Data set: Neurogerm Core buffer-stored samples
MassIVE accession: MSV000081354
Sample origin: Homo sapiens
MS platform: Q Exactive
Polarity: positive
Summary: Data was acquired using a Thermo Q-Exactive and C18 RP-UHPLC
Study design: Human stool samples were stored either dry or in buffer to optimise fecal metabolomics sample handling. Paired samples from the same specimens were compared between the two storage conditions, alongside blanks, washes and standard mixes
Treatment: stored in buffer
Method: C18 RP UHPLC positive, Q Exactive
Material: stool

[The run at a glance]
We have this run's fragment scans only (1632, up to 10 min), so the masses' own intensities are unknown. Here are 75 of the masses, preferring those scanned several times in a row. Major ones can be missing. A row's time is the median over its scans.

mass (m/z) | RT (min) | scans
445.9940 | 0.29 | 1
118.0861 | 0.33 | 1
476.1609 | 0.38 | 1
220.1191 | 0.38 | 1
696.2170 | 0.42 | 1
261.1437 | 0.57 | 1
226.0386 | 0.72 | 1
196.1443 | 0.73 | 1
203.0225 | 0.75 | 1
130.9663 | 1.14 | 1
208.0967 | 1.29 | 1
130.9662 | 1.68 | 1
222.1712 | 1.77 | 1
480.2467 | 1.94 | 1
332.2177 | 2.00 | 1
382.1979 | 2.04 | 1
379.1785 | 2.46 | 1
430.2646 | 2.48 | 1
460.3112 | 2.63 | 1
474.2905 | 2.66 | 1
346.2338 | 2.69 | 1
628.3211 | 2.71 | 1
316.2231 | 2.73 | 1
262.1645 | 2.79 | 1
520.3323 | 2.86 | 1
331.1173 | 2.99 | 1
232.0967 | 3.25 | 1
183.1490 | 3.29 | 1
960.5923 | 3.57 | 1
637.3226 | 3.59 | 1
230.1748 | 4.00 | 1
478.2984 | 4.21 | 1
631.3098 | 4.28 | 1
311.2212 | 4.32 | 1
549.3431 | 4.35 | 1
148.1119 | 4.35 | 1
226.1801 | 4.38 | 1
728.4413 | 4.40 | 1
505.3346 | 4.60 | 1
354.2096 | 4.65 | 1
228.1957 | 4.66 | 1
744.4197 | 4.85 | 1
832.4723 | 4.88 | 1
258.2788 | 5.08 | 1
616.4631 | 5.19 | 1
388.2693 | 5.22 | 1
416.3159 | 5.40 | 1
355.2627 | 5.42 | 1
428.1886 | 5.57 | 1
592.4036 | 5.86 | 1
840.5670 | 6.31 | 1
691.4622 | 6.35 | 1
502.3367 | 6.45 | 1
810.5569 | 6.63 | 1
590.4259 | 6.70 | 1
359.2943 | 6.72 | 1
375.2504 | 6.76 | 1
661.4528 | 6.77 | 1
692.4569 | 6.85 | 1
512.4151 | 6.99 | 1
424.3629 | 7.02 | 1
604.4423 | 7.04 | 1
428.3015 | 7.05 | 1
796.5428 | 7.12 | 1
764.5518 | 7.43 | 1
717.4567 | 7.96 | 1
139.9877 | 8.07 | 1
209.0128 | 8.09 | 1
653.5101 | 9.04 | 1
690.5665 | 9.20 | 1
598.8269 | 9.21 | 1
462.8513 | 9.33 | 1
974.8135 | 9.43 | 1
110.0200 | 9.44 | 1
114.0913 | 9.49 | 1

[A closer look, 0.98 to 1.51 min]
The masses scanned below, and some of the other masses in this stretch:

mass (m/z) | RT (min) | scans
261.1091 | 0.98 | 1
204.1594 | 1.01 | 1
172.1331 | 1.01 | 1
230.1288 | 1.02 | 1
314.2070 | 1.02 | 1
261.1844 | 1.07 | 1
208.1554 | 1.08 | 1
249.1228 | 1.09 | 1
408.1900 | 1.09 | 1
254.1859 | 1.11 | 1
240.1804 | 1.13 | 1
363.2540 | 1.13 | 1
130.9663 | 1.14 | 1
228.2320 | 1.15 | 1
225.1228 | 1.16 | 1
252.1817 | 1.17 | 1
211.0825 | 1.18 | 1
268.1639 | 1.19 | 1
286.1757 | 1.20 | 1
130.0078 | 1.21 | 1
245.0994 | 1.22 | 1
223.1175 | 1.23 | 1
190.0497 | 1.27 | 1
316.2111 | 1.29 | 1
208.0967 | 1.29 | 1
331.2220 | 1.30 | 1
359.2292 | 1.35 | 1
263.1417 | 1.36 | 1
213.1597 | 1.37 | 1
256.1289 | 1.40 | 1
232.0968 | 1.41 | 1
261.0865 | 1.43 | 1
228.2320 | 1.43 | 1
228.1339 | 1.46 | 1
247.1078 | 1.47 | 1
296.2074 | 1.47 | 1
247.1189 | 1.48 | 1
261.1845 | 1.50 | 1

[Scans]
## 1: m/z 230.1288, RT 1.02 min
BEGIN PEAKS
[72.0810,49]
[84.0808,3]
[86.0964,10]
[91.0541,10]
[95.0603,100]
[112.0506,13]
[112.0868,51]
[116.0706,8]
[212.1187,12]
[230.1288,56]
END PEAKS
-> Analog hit: FA 9:4 amide of histamine | [M+H]+ | delta -14.0157 | -CH2. That gives C13H15N3O ([M+H]+). Reads as one CH2 fewer (demethylated form or lower homolog). The scaffold is a hypothesis.
Peak assignments:
  m/z 72.0810 C4H10N+
  m/z 84.0808 C5H10N+
  m/z 86.0964 C5H12N+
  m/z 91.0541 C7H7+
  m/z 95.0603 C5H7N2+
  m/z 112.0868 C5H10N3+
  m/z 212.1187 C13H14N3+ (loss of H2O)
  m/z 230.1288 precursor

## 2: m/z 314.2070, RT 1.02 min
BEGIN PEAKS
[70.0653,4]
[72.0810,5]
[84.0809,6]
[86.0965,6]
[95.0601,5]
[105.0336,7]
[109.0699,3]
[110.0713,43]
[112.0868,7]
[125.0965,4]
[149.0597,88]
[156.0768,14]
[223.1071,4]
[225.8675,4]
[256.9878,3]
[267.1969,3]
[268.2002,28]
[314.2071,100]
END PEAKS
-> Ion C15H28N3O4+, likely [M+H]+ of C15H27N3O4; structure open. Confidence 0.94.
Chance of each structure for C15H27N3O4 [M+H]+:
  Val-Val-Pro, CC(C)C(N)C(=O)NC(C(=O)N1CCCC1C(=O)O)C(C)C: 28%
  something else: 72%
Peak assignments:
  m/z 70.0653 C4H8N+
  m/z 72.0810 C4H10N+
  m/z 84.0809 C5H10N+
  m/z 86.0965 C5H12N+
  m/z 95.0601 C5H7N2+
  m/z 105.0336 C7H5O+
  m/z 110.0713 C5H8N3+
  m/z 112.0868 C5H10N3+
  m/z 125.0965 C8H13O+
  m/z 149.0597 C9H9O2+
  m/z 156.0768 C6H10N3O2+
  m/z 314.2071 precursor

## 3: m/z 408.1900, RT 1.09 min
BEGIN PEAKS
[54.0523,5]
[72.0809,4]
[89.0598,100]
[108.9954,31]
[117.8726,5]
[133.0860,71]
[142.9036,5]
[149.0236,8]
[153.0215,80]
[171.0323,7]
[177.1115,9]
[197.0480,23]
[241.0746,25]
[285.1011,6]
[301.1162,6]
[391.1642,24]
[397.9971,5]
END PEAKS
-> Ion C14H34NO10S+, likely [M+NH4]+ of C14H30O10S; structure open. Confidence 0.91.
Chance of each structure for C14H30O10S [M+NH4]+:
  O=S(=O)(O)CCOCCOCCOCCOCCOCCOCCO (in silico): 19%
  something else: 81%
Peak assignments:
  m/z 89.0598 C4H9O2+
  m/z 108.9954 C2H5O3S+
  m/z 133.0860 C6H13O3+
  m/z 149.0236 C8H5O3+
  m/z 153.0215 C4H9O4S+
  m/z 171.0323 C4H11O5S+
  m/z 177.1115 C8H17O4+
  m/z 197.0480 C6H13O5S+
  m/z 391.1642 C14H31O10S+ (loss of NH3)

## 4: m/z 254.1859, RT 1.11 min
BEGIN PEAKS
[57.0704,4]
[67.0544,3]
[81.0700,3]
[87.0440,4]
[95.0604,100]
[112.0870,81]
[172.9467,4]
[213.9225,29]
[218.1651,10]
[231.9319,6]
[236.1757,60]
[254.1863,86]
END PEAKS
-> Ion C13H24N3O2+, likely [M+H]+ of C13H23N3O2; structure open. Confidence 0.94.
Chance of each structure for C13H23N3O2 [M+H]+:
  CCCCCC(O)CC(=O)NCCc1cnc[nH]1 (in silico): 14%
  something else: 86%
Peak assignments:
  m/z 87.0440 C4H7O2+
  m/z 95.0604 C5H7N2+
  m/z 112.0870 C5H10N3+
  m/z 218.1651 C13H20N3+ (loss of 2 H2O)
  m/z 236.1757 C13H22N3O+ (loss of H2O)
  m/z 254.1863 precursor

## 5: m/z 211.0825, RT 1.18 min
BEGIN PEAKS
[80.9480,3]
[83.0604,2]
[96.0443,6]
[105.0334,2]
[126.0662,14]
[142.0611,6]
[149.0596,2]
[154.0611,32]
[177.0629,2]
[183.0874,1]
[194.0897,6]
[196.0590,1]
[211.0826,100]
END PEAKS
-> Ion formula C8H11N4O3+; adduct and structure open. Confidence 1.00. Likely class: Imidazopyrimidines.
Peak assignments:
  m/z 83.0604 C4H7N2+
  m/z 96.0443 C5H6NO+
  m/z 126.0662 C5H8N3O+ (loss of C3H3NO2)
  m/z 142.0611 C5H8N3O2+ (loss of C3H3NO)
  m/z 154.0611 C6H8N3O2+ (loss of C2H3NO)
  m/z 183.0874 C7H11N4O2+ (loss of CO)
  m/z 211.0826 precursor

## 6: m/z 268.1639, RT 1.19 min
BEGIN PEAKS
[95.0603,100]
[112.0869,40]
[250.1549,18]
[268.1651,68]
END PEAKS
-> Ion C13H22N3O3+, likely [M+H]+ of C13H21N3O3; structure open. Confidence 0.98.
Chance of each structure for C13H21N3O3 [M+H]+:
  O=C(O)CCCCCCC(=O)NCCc1cnc[nH]1 (in silico): 18%
  something else: 82%
Peak assignments:
  m/z 95.0603 C5H7N2+
  m/z 112.0869 C5H10N3+
  m/z 250.1549 C13H20N3O2+ (loss of H2O)
  m/z 268.1651 precursor

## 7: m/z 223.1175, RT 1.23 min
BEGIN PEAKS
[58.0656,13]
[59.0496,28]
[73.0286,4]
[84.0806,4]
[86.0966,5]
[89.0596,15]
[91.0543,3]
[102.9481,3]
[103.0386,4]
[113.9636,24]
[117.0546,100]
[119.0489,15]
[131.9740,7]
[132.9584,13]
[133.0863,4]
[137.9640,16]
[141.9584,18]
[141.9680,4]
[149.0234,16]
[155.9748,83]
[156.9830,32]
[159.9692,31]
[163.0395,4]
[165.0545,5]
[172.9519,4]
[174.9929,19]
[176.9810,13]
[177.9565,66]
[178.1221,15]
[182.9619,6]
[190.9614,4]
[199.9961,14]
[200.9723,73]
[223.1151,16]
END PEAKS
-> Ion C9H19O6+, likely [M+H]+ of C9H18O6; structure open. Much of the strong signal is not assigned to this ion.

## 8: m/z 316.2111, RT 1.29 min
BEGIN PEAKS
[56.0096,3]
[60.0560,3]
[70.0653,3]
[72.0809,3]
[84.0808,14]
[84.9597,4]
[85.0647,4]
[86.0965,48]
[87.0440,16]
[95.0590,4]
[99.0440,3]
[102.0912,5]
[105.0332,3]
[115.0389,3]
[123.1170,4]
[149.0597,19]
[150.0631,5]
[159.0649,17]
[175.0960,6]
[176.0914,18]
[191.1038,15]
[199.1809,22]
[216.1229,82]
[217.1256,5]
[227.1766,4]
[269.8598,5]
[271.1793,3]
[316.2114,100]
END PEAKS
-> Tentatively COC(=O)CCC(=O)OCCN1C(C)(C)CC(O)CC1(C)C (C16H29NO5, [M+H]+). This scan alone may not settle the call. Confidence 0.52.
Chance of each structure for C16H29NO5 [M+H]+:
  COC(=O)CCC(=O)OCCN1C(C)(C)CC(O)CC1(C)C: 52%
  C=C(CC(=O)OC)OOCCN1C(C)(C)CC(O)CC1(C)C: 3%
  something else: 45%
Peak assignments:
  m/z 72.0809 C4H10N+
  m/z 84.0808 C5H10N+
  m/z 85.0647 C5H9O+
  m/z 86.0965 C5H12N+
  m/z 87.0440 C4H7O2+
  m/z 102.0912 C5H12NO+
  m/z 123.1170 C9H15+
  m/z 149.0597 C9H9O2+
  m/z 159.0649 C7H11O4+
  m/z 175.0960 C8H15O4+
  m/z 176.0914 C7H14NO4+
  m/z 216.1229 C10H18NO4+
  m/z 316.2114 precursor

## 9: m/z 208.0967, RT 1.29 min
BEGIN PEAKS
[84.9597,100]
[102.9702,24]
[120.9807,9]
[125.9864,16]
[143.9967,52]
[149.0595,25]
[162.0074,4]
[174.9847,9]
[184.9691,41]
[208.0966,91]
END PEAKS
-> Tentative composition C11H14NO3+. This ion alone may not settle the call. Much of the strong signal is not assigned to this ion.

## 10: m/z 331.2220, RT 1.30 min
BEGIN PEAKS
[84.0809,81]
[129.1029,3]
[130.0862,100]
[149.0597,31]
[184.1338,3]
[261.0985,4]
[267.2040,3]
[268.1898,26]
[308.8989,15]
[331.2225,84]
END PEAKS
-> Ion C16H31N2O5+, likely [M+H]+ of C16H30N2O5; structure open. Confidence 0.94. Likely class: Carboxylic acids and derivatives.
Chance of each structure for C16H30N2O5 [M+H]+:
  NC(CCCCNC(=O)CCCCCCCCC(=O)O)C(=O)O (in silico): 12%
  NCCCCC(NC(=O)CCCCCCCCC(=O)O)C(=O)O (in silico): 7%
  something else: 81%
Peak assignments:
  m/z 84.0809 C5H10N+
  m/z 130.0862 C6H12NO2+
  m/z 149.0597 C9H9O2+
  m/z 268.1898 C15H26NO3+ (loss of CH5NO2)
  m/z 331.2225 precursor

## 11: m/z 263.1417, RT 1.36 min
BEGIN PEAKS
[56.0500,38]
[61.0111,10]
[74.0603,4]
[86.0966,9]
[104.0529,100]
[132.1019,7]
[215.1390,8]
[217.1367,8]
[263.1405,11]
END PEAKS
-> Ion C11H23N2O3S+, likely [M+H]+ of C11H22N2O3S; structure open. Confidence 1.00.
Chance of each structure for C11H22N2O3S [M+H]+:
  methionylisoleucine, CCC(C)C(NC(=O)C(N)CCSC)C(=O)O: 42%
  Met-Leu, CSCCC(N)C(=O)NC(CC(C)C)C(=O)O: 17%
  something else: 41%
Peak assignments:
  m/z 56.0500 C3H6N+
  m/z 61.0111 C2H5S+
  m/z 74.0603 C3H8NO+
  m/z 86.0966 C5H12N+
  m/z 104.0529 C4H10NS+
  m/z 132.1019 C6H14NO2+
  m/z 215.1390 C10H19N2O3+ (loss of CH4S)
  m/z 217.1367 C10H21N2OS+ (loss of CH2O2)
  m/z 263.1405 precursor

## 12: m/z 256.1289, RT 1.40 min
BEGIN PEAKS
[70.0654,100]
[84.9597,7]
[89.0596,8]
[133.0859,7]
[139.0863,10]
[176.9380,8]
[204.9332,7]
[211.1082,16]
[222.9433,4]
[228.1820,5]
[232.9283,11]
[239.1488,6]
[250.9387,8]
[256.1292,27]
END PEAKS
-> Ion formula C11H18N3O4+; adduct and structure open. Confidence 0.90.
Peak assignments:
  m/z 70.0654 C4H8N+
  m/z 89.0596 C4H9O2+
  m/z 133.0859 C6H13O3+
  m/z 139.0863 C7H11N2O+
  m/z 211.1082 C10H15N2O3+ (loss of CH3NO)
  m/z 256.1292 precursor

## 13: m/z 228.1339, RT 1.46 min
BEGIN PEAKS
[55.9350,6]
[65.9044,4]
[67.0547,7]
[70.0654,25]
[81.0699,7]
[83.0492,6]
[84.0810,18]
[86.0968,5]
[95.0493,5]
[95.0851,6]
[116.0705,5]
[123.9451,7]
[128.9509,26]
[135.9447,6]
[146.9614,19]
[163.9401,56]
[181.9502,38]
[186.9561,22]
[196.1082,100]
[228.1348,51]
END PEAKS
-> Tentative composition C10H18N3O3+. This spectrum alone may not be enough to confirm it.

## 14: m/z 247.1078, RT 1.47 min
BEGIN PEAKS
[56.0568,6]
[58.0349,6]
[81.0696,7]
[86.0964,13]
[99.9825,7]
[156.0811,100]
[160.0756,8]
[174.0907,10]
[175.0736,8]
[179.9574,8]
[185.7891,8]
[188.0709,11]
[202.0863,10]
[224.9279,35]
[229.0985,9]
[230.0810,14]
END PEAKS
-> Ion C13H15N2O3+, likely [M+H]+ of C13H14N2O3; structure open. Confidence 0.86.
Chance of each structure for C13H14N2O3 [M+H]+:
  O=C(O)C1Cc2c([nH]c3ccccc23)C(CO)N1: 27%
  N-Acetyltryptophan, CC(=O)NC(Cc1c[nH]c2ccccc12)C(=O)O: 4%
  something else: 69%
Peak assignments:
  m/z 81.0696 C6H9+
  m/z 156.0811 C11H10N+ (loss of C2H5NO3)
  m/z 160.0756 C10H10NO+ (loss of C3H5NO2)
  m/z 174.0907 C11H12NO+ (loss of C2H3NO2)
  m/z 188.0709 C11H10NO2+ (loss of C2H5NO)
  m/z 202.0863 C12H12NO2+ (loss of CH3NO)
  m/z 230.0810 C13H12NO3+ (loss of NH3)

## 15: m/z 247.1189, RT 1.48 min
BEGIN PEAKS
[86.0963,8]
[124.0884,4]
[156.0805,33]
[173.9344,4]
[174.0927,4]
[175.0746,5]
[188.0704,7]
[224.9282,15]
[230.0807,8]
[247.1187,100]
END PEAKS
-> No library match. Formula: undetermined. Fragments with one fitting formula: 156.0805 C11H10N+, 86.0963 C5H12N+. Possible markers: 86.0963 (leucine or isoleucine immonium).

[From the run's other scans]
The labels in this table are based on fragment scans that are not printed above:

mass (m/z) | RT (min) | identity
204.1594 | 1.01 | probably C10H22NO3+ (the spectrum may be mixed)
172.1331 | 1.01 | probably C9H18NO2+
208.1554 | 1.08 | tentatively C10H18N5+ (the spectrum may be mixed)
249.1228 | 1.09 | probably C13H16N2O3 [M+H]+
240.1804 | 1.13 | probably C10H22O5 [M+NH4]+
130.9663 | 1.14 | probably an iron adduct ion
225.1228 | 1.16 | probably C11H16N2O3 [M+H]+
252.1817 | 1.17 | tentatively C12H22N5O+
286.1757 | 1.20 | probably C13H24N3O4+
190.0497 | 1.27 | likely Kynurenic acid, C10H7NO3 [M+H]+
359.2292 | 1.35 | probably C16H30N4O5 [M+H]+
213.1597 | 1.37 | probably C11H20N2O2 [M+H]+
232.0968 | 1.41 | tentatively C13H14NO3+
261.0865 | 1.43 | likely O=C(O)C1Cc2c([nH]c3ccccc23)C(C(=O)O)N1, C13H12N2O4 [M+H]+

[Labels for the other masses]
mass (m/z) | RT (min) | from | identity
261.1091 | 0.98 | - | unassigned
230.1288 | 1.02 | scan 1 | probably C13H15N3O [M+H]+
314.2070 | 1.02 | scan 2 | probably C15H27N3O4 [M+H]+
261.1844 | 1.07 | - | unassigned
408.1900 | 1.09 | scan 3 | probably C14H30O10S [M+NH4]+
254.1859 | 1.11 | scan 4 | probably C13H23N3O2 [M+H]+
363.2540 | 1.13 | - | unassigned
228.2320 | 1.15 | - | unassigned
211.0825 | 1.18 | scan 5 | C8H11N4O3+
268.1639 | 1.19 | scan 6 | probably C13H21N3O3 [M+H]+
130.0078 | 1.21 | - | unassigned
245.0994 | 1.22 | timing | probably [M+Na]+ of the molecule that gives 223.1175 (C9H18O6)
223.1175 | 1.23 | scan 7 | probably C9H18O6 [M+H]+ (the spectrum may be mixed)
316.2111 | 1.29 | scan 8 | tentatively COC(=O)CCC(=O)OCCN1C(C)(C)CC(O)CC1(C)C, C16H29NO5 [M+H]+, usually a lab contaminant
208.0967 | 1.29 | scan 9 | tentatively C11H14NO3+ (the spectrum may be mixed)
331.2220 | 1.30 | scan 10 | probably C16H30N2O5 [M+H]+
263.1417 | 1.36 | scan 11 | probably C11H22N2O3S [M+H]+
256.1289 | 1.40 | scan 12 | C11H18N3O4+
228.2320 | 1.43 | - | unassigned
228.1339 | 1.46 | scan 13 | tentatively C10H18N3O3+
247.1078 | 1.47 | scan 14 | probably C13H14N2O3 [M+H]+
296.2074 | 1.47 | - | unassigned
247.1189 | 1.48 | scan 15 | unassigned
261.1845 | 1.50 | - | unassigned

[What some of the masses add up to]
- At 1.23 min, 2 masses probably come from one molecule, C9H18O6: 223.1175 [M+H]+ and 245.0994 [M+Na]+.